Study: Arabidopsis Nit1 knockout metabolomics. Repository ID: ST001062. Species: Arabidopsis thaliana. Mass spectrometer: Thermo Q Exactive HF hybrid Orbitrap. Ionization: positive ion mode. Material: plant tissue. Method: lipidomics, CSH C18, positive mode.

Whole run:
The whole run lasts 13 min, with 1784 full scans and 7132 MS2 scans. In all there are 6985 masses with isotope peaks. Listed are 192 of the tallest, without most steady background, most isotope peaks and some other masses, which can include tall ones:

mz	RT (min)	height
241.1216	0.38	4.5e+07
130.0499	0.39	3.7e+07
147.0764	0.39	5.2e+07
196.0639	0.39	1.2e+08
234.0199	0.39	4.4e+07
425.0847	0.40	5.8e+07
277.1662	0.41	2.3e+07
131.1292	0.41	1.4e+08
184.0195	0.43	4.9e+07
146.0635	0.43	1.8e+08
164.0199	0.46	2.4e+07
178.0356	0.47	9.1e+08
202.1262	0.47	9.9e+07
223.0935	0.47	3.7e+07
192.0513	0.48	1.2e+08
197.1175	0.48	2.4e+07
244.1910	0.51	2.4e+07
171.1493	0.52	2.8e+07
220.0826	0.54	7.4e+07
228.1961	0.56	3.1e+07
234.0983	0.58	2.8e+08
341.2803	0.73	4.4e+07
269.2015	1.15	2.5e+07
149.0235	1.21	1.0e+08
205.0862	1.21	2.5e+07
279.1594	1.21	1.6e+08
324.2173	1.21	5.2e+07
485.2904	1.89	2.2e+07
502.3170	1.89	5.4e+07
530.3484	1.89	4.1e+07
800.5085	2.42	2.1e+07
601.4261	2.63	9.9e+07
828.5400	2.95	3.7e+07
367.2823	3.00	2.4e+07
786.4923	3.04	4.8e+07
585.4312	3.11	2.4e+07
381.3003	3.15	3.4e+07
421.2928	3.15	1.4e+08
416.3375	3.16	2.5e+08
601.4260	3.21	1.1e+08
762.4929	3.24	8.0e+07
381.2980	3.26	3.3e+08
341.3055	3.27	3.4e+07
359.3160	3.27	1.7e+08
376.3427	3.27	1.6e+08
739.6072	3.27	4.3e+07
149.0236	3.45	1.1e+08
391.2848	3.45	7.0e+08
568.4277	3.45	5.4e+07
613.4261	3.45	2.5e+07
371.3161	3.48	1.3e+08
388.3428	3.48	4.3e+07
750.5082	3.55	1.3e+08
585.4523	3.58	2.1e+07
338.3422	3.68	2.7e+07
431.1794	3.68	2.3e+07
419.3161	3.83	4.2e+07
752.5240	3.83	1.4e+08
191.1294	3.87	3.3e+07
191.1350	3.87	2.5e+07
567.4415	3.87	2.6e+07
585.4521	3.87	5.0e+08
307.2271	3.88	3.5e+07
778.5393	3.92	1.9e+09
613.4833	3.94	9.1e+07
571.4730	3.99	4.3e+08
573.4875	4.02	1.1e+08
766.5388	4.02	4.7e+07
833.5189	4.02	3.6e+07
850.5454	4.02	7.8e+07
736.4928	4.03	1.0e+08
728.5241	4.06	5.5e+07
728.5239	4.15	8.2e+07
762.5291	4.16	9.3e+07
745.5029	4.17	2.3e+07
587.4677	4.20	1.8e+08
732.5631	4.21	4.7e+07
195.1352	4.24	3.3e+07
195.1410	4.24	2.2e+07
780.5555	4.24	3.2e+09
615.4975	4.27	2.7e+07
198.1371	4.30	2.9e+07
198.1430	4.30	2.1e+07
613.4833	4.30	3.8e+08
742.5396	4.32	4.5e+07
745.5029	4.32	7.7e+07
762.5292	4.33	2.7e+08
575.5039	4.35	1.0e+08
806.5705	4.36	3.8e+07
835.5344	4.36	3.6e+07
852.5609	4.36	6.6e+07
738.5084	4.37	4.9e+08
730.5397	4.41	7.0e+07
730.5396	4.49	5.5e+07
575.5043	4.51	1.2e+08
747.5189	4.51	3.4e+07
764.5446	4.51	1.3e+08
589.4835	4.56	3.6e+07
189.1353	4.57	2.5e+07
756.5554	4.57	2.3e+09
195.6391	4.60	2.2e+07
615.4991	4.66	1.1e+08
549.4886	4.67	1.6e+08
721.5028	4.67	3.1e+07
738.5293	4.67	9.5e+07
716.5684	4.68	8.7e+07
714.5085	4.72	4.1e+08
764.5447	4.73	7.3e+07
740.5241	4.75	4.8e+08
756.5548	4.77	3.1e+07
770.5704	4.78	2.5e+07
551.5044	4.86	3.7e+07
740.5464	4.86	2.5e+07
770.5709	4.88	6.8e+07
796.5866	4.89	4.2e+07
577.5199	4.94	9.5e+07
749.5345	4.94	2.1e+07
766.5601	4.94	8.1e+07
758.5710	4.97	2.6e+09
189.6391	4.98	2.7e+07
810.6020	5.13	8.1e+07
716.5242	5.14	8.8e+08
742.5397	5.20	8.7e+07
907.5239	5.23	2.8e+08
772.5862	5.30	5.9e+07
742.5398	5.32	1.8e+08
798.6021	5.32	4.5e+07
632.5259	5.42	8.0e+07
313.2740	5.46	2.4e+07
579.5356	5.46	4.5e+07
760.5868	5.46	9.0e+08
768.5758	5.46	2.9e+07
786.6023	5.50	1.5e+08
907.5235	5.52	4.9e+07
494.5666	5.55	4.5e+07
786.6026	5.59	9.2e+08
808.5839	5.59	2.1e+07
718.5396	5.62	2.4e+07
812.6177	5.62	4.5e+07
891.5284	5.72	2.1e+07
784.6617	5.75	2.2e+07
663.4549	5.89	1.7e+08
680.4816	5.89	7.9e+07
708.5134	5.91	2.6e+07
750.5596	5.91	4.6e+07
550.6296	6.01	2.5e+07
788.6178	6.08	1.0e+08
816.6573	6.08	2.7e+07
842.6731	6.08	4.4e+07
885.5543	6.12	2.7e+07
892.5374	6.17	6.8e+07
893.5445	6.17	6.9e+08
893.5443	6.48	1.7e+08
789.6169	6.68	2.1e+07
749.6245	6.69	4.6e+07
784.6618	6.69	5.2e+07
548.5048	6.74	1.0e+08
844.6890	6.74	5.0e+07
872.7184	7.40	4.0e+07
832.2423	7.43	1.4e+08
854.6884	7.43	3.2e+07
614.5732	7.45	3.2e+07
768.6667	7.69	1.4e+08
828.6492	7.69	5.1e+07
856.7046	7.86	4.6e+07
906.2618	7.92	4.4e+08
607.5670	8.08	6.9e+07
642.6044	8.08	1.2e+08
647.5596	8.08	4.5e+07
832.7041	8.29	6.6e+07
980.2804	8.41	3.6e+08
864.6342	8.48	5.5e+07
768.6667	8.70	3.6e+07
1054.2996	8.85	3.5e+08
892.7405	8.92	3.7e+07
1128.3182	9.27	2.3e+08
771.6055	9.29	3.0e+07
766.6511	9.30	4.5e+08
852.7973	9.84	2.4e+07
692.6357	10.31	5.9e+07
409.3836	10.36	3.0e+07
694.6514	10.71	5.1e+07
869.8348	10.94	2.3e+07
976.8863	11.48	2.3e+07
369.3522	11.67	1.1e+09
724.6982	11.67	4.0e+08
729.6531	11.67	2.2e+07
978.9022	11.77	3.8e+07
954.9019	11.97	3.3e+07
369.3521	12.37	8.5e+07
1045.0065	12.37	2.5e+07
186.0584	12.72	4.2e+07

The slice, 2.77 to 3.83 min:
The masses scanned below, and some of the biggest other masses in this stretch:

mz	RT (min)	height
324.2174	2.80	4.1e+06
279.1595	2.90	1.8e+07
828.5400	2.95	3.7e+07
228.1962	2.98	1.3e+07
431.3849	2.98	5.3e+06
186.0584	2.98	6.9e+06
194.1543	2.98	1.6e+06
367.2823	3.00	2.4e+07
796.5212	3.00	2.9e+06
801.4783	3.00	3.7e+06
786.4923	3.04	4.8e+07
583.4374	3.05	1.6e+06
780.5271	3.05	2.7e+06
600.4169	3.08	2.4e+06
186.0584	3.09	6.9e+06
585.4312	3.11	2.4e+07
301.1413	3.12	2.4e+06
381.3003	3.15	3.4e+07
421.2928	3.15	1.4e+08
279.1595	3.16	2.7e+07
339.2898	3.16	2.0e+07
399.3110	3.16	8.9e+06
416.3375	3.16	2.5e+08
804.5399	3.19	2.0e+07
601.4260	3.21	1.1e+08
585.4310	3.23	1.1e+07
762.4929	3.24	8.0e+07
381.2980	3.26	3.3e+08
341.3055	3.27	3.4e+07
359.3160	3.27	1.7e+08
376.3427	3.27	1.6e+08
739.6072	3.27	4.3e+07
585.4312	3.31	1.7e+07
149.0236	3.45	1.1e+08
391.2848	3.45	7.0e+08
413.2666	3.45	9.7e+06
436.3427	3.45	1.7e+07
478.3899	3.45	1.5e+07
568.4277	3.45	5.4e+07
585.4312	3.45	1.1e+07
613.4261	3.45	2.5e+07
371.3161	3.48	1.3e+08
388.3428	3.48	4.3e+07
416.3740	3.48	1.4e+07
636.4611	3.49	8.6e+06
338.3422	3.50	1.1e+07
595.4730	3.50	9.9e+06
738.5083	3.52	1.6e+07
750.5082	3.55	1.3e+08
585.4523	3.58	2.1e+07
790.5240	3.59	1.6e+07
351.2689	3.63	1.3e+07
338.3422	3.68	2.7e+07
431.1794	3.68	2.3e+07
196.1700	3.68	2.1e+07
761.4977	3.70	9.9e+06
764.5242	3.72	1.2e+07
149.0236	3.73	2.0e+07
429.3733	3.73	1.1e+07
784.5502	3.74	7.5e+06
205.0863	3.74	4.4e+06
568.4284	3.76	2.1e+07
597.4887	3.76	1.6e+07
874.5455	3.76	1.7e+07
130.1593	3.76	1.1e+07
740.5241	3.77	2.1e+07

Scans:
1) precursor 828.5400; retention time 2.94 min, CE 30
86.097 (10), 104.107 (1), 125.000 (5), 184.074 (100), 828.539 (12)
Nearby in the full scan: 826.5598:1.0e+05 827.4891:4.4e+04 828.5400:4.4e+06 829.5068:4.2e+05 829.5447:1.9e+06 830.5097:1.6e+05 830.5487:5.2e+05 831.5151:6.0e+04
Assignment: Probably PC 36:5;O3, C44H78NO11P, as [M+H]+.
Assigned peaks: 86.097: C5H12N+; 125.000: C2H6O4P+; 184.074: C5H15NO4P+; 828.539: C44H79NO11P+ (precursor)

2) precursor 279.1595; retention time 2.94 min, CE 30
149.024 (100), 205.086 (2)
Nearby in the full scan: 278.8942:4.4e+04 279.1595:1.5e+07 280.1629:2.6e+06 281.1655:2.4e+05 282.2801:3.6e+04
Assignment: Tentatively Dibutyl phthalate, CCCCOC(=O)c1ccccc1C(=O)OCCCC or a related isomer (C16H22O4, [M+H]+).
Assigned peaks: 149.024: C8H5O3+
Ranked candidates for C16H22O4 [M+H]+: Dibutyl phthalate, CCCCOC(=O)c1ccccc1C(=O)OCCCC (48%); Diisobutyl phthalate, CC(C)COC(=O)c1ccccc1C(=O)OCC(C)C (7%); Octyl hydrogen phthalate, CCCCCCCCOC(=O)c1ccccc1C(=O)O (6%); other (39%)

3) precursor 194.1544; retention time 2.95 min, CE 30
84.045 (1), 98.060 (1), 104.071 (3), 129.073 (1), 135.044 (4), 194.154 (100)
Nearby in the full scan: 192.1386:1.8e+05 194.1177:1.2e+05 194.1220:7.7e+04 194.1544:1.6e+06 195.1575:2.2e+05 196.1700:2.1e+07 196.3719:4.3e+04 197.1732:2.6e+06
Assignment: Ion formula C12H20NO+; adduct and structure open. May be an in-source fragment.

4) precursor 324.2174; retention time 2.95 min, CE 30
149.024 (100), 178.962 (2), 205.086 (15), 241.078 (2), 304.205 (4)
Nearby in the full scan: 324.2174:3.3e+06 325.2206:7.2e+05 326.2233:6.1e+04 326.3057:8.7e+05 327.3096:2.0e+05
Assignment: C18H30NO4+; most likely C18H26O4 as [M+NH4]+. No structure assigned.
Assigned peaks: 149.024: C8H5O3+
Ranked candidates for C18H26O4 [M+NH4]+: 1-O-butyl 2-O-hexyl benzene-1,2-dicarboxylate, CCCCCCOC(=O)c1ccccc1C(=O)OCCCC (12%); other (88%)

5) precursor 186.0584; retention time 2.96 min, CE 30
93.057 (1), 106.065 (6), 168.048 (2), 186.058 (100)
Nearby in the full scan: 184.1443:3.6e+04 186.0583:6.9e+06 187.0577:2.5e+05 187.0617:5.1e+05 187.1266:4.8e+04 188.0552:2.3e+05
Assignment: Ion formula probably C8H12NO2S+. The call may need more than this one scan.
Assigned peaks: 93.057: C6H7N+•; 106.065: C7H8N+; 168.048: C8H10NOS+; 186.058: C8H12NO2S+ (precursor)

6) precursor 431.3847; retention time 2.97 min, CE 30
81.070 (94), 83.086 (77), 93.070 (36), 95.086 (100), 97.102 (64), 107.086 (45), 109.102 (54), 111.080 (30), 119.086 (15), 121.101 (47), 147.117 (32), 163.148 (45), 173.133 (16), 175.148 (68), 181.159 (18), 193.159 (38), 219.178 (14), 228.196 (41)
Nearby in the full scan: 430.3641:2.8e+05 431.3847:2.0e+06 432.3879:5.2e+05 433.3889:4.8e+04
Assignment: Candidate ion formulas, none certain: C24H51N2O4+ 0.81. Assuming C24H51N2O4+: assigned product ions: 228.196 C13H26NO2+, 193.159 C13H21O+, 181.159 C12H21O+, 175.148 C13H19+, 173.133 C13H17+, 163.148 C12H19+, 147.117 C11H15+, 121.101 C9H13+, 119.086 C9H11+, 111.080 C7H11O+, 109.102 C8H13+, 107.086 C8H11+, 97.102 C7H13+, 95.086 C7H11+, 93.070 C7H9+, 83.086 C6H11+, 81.070 C6H9+.

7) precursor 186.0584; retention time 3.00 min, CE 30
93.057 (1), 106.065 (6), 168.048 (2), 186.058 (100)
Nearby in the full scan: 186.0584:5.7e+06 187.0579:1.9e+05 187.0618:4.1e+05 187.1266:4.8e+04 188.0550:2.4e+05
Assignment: Ion formula probably C8H12NO2S+. The call may need more than this one scan.
Assigned peaks: 93.057: C6H7N+•; 106.065: C7H8N+; 168.048: C8H10NOS+; 186.058: C8H12NO2S+ (precursor)

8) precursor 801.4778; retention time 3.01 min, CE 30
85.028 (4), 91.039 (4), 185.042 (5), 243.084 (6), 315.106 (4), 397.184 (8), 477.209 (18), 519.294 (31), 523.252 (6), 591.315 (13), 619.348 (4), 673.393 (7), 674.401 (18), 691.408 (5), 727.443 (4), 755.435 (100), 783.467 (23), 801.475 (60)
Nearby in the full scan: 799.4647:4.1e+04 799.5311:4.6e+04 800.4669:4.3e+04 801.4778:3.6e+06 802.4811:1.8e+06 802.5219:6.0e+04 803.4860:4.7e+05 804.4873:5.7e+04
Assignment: Losses from the precursor: H2O to 783.467, C2H6O to 755.435.

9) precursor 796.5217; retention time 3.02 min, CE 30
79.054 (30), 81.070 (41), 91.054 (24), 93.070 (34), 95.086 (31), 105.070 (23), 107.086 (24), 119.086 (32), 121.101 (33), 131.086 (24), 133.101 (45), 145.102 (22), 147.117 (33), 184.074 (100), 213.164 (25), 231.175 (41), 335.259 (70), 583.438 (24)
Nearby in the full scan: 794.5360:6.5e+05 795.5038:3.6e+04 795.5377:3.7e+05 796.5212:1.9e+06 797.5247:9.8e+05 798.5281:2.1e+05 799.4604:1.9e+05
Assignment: Fragments with one fitting formula: 147.117 C11H15+, 145.102 C11H13+, 133.101 C10H13+, 131.086 C10H11+, 121.101 C9H13+, 119.086 C9H11+, 107.086 C8H11+, 105.070 C8H9+, 95.086 C7H11+, 93.070 C7H9+, 91.054 C7H7+, 81.070 C6H9+, 79.054 C6H7+.

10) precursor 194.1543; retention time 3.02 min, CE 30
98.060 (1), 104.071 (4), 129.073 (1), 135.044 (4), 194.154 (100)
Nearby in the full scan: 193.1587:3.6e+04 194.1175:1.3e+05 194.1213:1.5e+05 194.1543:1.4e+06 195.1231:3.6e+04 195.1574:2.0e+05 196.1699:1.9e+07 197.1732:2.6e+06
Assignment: Ion formula C12H20NO+; adduct and structure open. May be an in-source fragment.

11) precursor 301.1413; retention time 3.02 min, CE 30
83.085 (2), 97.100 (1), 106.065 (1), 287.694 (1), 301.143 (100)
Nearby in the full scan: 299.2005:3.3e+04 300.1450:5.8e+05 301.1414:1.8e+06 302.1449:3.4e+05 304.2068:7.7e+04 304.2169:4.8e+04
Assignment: Tentatively Dibutyl phthalate, CCCCOC(=O)c1ccccc1C(=O)OCCCC or a related isomer (C16H22O4, [M+Na]+). Another ion of the same compound would help confirm this.
Assigned peaks: 83.085: C6H11+; 97.100: C7H13+; 301.143: C16H22NaO4+ (precursor)

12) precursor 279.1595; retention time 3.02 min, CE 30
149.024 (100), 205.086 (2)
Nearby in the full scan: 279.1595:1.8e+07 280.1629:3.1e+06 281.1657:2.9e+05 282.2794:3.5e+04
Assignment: Tentatively Dibutyl phthalate, CCCCOC(=O)c1ccccc1C(=O)OCCCC or a related isomer (C16H22O4, [M+H]+).
Assigned peaks: 149.024: C8H5O3+
Ranked candidates for C16H22O4 [M+H]+: Dibutyl phthalate, CCCCOC(=O)c1ccccc1C(=O)OCCCC (48%); Diisobutyl phthalate, CC(C)COC(=O)c1ccccc1C(=O)OCC(C)C (7%); Octyl hydrogen phthalate, CCCCCCCCOC(=O)c1ccccc1C(=O)O (6%); Butyl isobutyl phthalate, CCCCOC(=O)c1ccccc1C(=O)OCC(C)C (3%); other (36%)

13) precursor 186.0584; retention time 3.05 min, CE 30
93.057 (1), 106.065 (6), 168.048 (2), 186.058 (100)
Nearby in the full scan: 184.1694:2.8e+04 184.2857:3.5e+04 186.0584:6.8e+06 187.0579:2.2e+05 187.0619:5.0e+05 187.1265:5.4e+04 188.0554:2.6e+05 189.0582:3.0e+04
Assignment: Ion formula probably C8H12NO2S+. The call may need more than this one scan.
Assigned peaks: 93.057: C6H7N+•; 106.065: C7H8N+; 168.048: C8H10NOS+; 186.058: C8H12NO2S+ (precursor)

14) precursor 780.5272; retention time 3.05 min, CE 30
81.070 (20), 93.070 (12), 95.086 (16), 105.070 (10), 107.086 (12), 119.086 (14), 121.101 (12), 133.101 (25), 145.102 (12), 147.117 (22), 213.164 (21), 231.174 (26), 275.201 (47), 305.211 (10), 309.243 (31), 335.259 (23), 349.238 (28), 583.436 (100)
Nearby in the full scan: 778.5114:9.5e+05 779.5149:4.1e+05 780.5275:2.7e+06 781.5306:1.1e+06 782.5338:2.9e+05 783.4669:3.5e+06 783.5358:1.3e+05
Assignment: Ion formula probably C43H74NO11+.
Assigned peaks: 81.070: C6H9+; 93.070: C7H9+; 95.086: C7H11+; 105.070: C8H9+; 107.086: C8H11+; 119.086: C9H11+; 121.101: C9H13+; 133.101: C10H13+; 145.102: C11H13+; 147.117: C11H15+; 213.164: C16H21+; 231.174: C16H23O+; 275.201: C18H27O2+; 305.211: C19H29O3+; 309.243: C19H33O3+; 335.259: C21H35O3+; 349.238: C21H33O4+; 583.436: C37H59O5+

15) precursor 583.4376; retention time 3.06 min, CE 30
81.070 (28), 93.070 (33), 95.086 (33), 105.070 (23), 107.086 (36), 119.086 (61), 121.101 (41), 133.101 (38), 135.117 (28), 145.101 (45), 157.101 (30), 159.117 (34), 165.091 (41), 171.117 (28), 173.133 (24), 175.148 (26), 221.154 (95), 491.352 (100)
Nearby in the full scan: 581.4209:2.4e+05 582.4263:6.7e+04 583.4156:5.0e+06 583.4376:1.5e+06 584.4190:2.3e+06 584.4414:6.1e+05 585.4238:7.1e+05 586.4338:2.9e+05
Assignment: Comes out with scan 14, which has this ion among its fragments, so it may be a piece formed before the scan. Without that clue: Candidate ion formulas, none certain: C37H59O5+ 0.52. Assuming C37H59O5+: fragment formulas: 221.154 C14H21O2+, 175.148 C13H19+, 173.133 C13H17+, 171.117 C13H15+, 165.091 C10H13O2+, 159.117 C12H15+, 157.101 C12H13+, 145.101 C11H13+, 135.117 C10H15+, 133.101 C10H13+, 121.101 C9H13+, 119.086 C9H11+, 107.086 C8H11+, 105.070 C8H9+, 95.086 C7H11+, 93.070 C7H9+, 81.070 C6H9+. The spectrum may be mixed.

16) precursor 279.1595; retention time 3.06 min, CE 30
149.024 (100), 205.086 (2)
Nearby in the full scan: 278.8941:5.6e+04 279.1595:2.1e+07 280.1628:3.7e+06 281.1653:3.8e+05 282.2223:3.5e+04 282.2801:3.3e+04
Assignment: Tentatively Dibutyl phthalate, CCCCOC(=O)c1ccccc1C(=O)OCCCC or a related isomer (C16H22O4, [M+H]+).
Assigned peaks: 149.024: C8H5O3+
Ranked candidates for C16H22O4 [M+H]+: Dibutyl phthalate, CCCCOC(=O)c1ccccc1C(=O)OCCCC (48%); Diisobutyl phthalate, CC(C)COC(=O)c1ccccc1C(=O)OCC(C)C (7%); Octyl hydrogen phthalate, CCCCCCCCOC(=O)c1ccccc1C(=O)O (6%); MEHP, CCCCC(CC)COC(=O)c1ccccc1C(=O)O (3%); other (36%)

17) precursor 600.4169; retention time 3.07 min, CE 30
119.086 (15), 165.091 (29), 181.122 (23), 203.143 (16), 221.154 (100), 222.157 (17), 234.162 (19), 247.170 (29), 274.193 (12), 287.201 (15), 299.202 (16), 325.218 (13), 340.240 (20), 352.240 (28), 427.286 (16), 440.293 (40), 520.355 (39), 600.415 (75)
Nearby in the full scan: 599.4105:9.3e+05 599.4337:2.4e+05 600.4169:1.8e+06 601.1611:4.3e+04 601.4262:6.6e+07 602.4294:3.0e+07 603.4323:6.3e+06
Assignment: Fragments with one fitting formula: 165.091 C10H13O2+, 119.086 C9H11+.

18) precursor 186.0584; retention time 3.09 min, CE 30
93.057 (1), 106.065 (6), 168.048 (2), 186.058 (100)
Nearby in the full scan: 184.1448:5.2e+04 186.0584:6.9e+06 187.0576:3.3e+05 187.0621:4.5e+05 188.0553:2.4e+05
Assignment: Ion formula probably C8H12NO2S+. The call may need more than this one scan.
Assigned peaks: 93.057: C6H7N+•; 106.065: C7H8N+; 168.048: C8H10NOS+; 186.058: C8H12NO2S+ (precursor)

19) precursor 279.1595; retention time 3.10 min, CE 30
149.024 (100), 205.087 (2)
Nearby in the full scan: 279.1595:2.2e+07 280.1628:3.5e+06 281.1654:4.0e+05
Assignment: Tentatively Dibutyl phthalate, CCCCOC(=O)c1ccccc1C(=O)OCCCC or a related isomer (C16H22O4, [M+H]+).
Assigned peaks: 149.024: C8H5O3+
Ranked candidates for C16H22O4 [M+H]+: Dibutyl phthalate, CCCCOC(=O)c1ccccc1C(=O)OCCCC (48%); Diisobutyl phthalate, CC(C)COC(=O)c1ccccc1C(=O)OCC(C)C (7%); Octyl hydrogen phthalate, CCCCCCCCOC(=O)c1ccccc1C(=O)O (5%); other (40%)

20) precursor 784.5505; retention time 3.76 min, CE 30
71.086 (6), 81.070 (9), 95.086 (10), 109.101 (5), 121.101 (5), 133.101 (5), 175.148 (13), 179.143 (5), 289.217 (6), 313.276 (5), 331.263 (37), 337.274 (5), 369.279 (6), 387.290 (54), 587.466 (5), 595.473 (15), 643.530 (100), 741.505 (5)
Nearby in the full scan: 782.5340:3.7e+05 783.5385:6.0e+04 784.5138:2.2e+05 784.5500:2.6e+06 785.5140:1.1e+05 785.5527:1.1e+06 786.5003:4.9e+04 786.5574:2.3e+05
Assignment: [M+H]+ of PE 38:4;O, C43H78NO9P.
Assigned peaks: 71.086: C5H11+; 81.070: C6H9+; 95.086: C7H11+; 109.101: C8H13+; 121.101: C9H13+; 133.101: C10H13+; 175.148: C13H19+; 179.143: C12H19O+; 289.217: C19H29O2+; 331.263: C22H35O2+; 337.274: C21H37O3+; 369.279: C25H37O2+; 387.290: C25H39O3+; 595.473: C35H66NO4P+•; 643.530: C41H71O5+

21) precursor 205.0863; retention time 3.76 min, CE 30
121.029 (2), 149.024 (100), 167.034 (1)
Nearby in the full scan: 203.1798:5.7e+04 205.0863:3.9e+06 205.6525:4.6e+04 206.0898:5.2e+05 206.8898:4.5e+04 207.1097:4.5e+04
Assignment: Ion formula C12H13O3+; adduct and structure open.
Assigned peaks: 149.024: C8H5O3+

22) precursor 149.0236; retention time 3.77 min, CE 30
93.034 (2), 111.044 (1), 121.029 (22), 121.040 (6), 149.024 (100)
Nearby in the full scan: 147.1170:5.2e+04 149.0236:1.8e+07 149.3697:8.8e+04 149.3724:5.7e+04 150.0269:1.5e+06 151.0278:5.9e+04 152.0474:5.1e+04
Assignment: Ion formula C8H5O3+; adduct and structure open.
Assigned peaks: 93.034: C6H5O+; 121.029: C7H5O2+; 149.024: C8H5O3+ (precursor)

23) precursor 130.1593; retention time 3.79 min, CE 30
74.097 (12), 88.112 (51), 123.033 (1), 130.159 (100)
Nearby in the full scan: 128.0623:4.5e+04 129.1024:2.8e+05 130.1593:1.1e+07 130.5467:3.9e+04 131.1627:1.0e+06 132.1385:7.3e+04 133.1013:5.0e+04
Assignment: Ion formula C8H20N+; adduct and structure open.
Assigned peaks: 74.097: C4H12N+; 88.112: C5H14N+; 130.159: C8H20N+ (precursor)

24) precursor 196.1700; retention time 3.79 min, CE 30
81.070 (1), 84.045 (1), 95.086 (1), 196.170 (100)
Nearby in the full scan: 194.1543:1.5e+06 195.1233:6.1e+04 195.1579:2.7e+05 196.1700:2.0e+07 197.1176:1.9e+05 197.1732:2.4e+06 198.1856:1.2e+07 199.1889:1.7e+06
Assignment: Ion formula C12H22NO+; adduct and structure open.
Assigned peaks: 81.070: C6H9+; 84.045: C4H6NO+; 95.086: C7H11+; 196.170: C12H22NO+ (precursor)

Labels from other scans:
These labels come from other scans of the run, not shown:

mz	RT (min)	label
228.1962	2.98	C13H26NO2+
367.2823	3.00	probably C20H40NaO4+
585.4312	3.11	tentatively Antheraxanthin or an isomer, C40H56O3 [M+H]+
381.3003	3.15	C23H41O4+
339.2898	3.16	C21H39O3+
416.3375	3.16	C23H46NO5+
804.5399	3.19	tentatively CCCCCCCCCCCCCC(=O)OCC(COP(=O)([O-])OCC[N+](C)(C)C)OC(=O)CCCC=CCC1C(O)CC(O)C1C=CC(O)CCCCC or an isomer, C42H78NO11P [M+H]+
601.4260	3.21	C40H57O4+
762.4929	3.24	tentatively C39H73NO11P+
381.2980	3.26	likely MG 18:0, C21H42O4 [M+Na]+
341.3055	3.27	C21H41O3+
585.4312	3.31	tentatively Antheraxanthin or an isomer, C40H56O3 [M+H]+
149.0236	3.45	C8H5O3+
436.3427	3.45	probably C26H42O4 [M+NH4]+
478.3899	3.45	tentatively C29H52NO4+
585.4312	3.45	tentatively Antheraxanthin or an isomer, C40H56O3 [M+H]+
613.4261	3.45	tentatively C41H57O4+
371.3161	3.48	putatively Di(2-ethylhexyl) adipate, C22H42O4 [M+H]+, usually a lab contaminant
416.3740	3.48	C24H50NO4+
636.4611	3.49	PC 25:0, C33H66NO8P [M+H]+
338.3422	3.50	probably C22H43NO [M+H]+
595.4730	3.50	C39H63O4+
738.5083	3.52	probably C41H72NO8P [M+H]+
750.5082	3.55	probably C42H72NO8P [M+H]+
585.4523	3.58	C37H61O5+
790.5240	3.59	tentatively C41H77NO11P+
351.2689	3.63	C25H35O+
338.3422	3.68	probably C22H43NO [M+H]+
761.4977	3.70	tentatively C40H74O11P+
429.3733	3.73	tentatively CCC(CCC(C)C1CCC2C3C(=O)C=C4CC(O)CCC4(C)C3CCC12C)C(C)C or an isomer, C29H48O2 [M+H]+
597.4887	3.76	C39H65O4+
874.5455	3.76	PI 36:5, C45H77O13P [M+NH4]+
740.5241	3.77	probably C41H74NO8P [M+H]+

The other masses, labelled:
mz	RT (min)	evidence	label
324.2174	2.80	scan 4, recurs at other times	probably C18H26O4 [M+NH4]+ (perhaps background, or a peak's tail)
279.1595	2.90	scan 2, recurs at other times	tentatively Dibutyl phthalate or an isomer, C16H22O4 [M+H]+, usually a lab contaminant (perhaps background, or a peak's tail)
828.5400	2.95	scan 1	likely PC 36:5;O3, C44H78NO11P [M+H]+
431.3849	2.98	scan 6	unlabelled
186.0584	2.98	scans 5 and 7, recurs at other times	tentatively C8H12NO2S+ (perhaps background, or a peak's tail)
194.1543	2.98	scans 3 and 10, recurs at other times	probably C12H20NO+ (perhaps background, or a peak's tail)
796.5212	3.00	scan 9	unlabelled
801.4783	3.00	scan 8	unlabelled
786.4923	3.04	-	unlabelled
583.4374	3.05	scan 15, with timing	probably an in-source fragment of the molecule that gives 780.5271 (tentatively C43H74NO11+)
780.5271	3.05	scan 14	tentatively C43H74NO11+
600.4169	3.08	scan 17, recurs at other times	unlabelled (perhaps background, or a peak's tail)
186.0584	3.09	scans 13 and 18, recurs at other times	tentatively C8H12NO2S+ (perhaps background, or a peak's tail)
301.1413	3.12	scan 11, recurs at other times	tentatively Dibutyl phthalate or an isomer, C16H22O4 [M+Na]+, usually a lab contaminant (perhaps background, or a peak's tail)
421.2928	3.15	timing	probably [M+Na]+ of the molecule that gives 416.3375 (C23H42O5)
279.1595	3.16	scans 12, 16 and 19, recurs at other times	tentatively Dibutyl phthalate or an isomer, C16H22O4 [M+H]+, usually a lab contaminant (perhaps background, or a peak's tail)
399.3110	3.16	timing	probably [M+H]+ of the molecule that gives 416.3375 (C23H42O5)
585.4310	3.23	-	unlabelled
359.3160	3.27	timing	probably [M+H]+ of the molecule that gives 381.2980 (likely MG 18:0)
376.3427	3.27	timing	probably [M+NH4]+ of the molecule that gives 381.2980 (likely MG 18:0)
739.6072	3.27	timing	probably [2M+Na]+ of the molecule that gives 381.2980 (likely MG 18:0)
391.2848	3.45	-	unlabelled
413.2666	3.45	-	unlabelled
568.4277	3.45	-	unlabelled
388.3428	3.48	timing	probably [M+NH4]+ of the molecule that gives 371.3161 (putatively Di(2-ethylhexyl) adipate), usually a lab contaminant
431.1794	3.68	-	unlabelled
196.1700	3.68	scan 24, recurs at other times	C12H22NO+ (perhaps background, or a peak's tail)
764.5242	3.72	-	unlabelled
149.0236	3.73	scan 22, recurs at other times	C8H5O3+ (perhaps background, or a peak's tail)
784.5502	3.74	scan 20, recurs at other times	PE 38:4;O, C43H78NO9P [M+H]+ (perhaps background, or a peak's tail)
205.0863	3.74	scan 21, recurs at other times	C12H13O3+ (perhaps background, or a peak's tail)
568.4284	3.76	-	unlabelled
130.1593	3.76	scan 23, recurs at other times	C8H20N+ (perhaps background, or a peak's tail)

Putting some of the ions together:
- At 3.16 min, 3 masses probably come from one molecule, C23H42O5: 416.3375 [M+NH4]+, 399.3110 [M+H]+ and 421.2928 [M+Na]+.
- At 3.26 min, 4 masses probably come from one molecule, likely MG 18:0 (C21H42O4): 381.2980 [M+Na]+, 359.3160 [M+H]+, 376.3427 [M+NH4]+ and 739.6072 [2M+Na]+.
- At 3.48 min, 2 masses probably come from one molecule, putatively Di(2-ethylhexyl) adipate (C22H42O4), usually a lab contaminant: 371.3161 [M+H]+ and 388.3428 [M+NH4]+.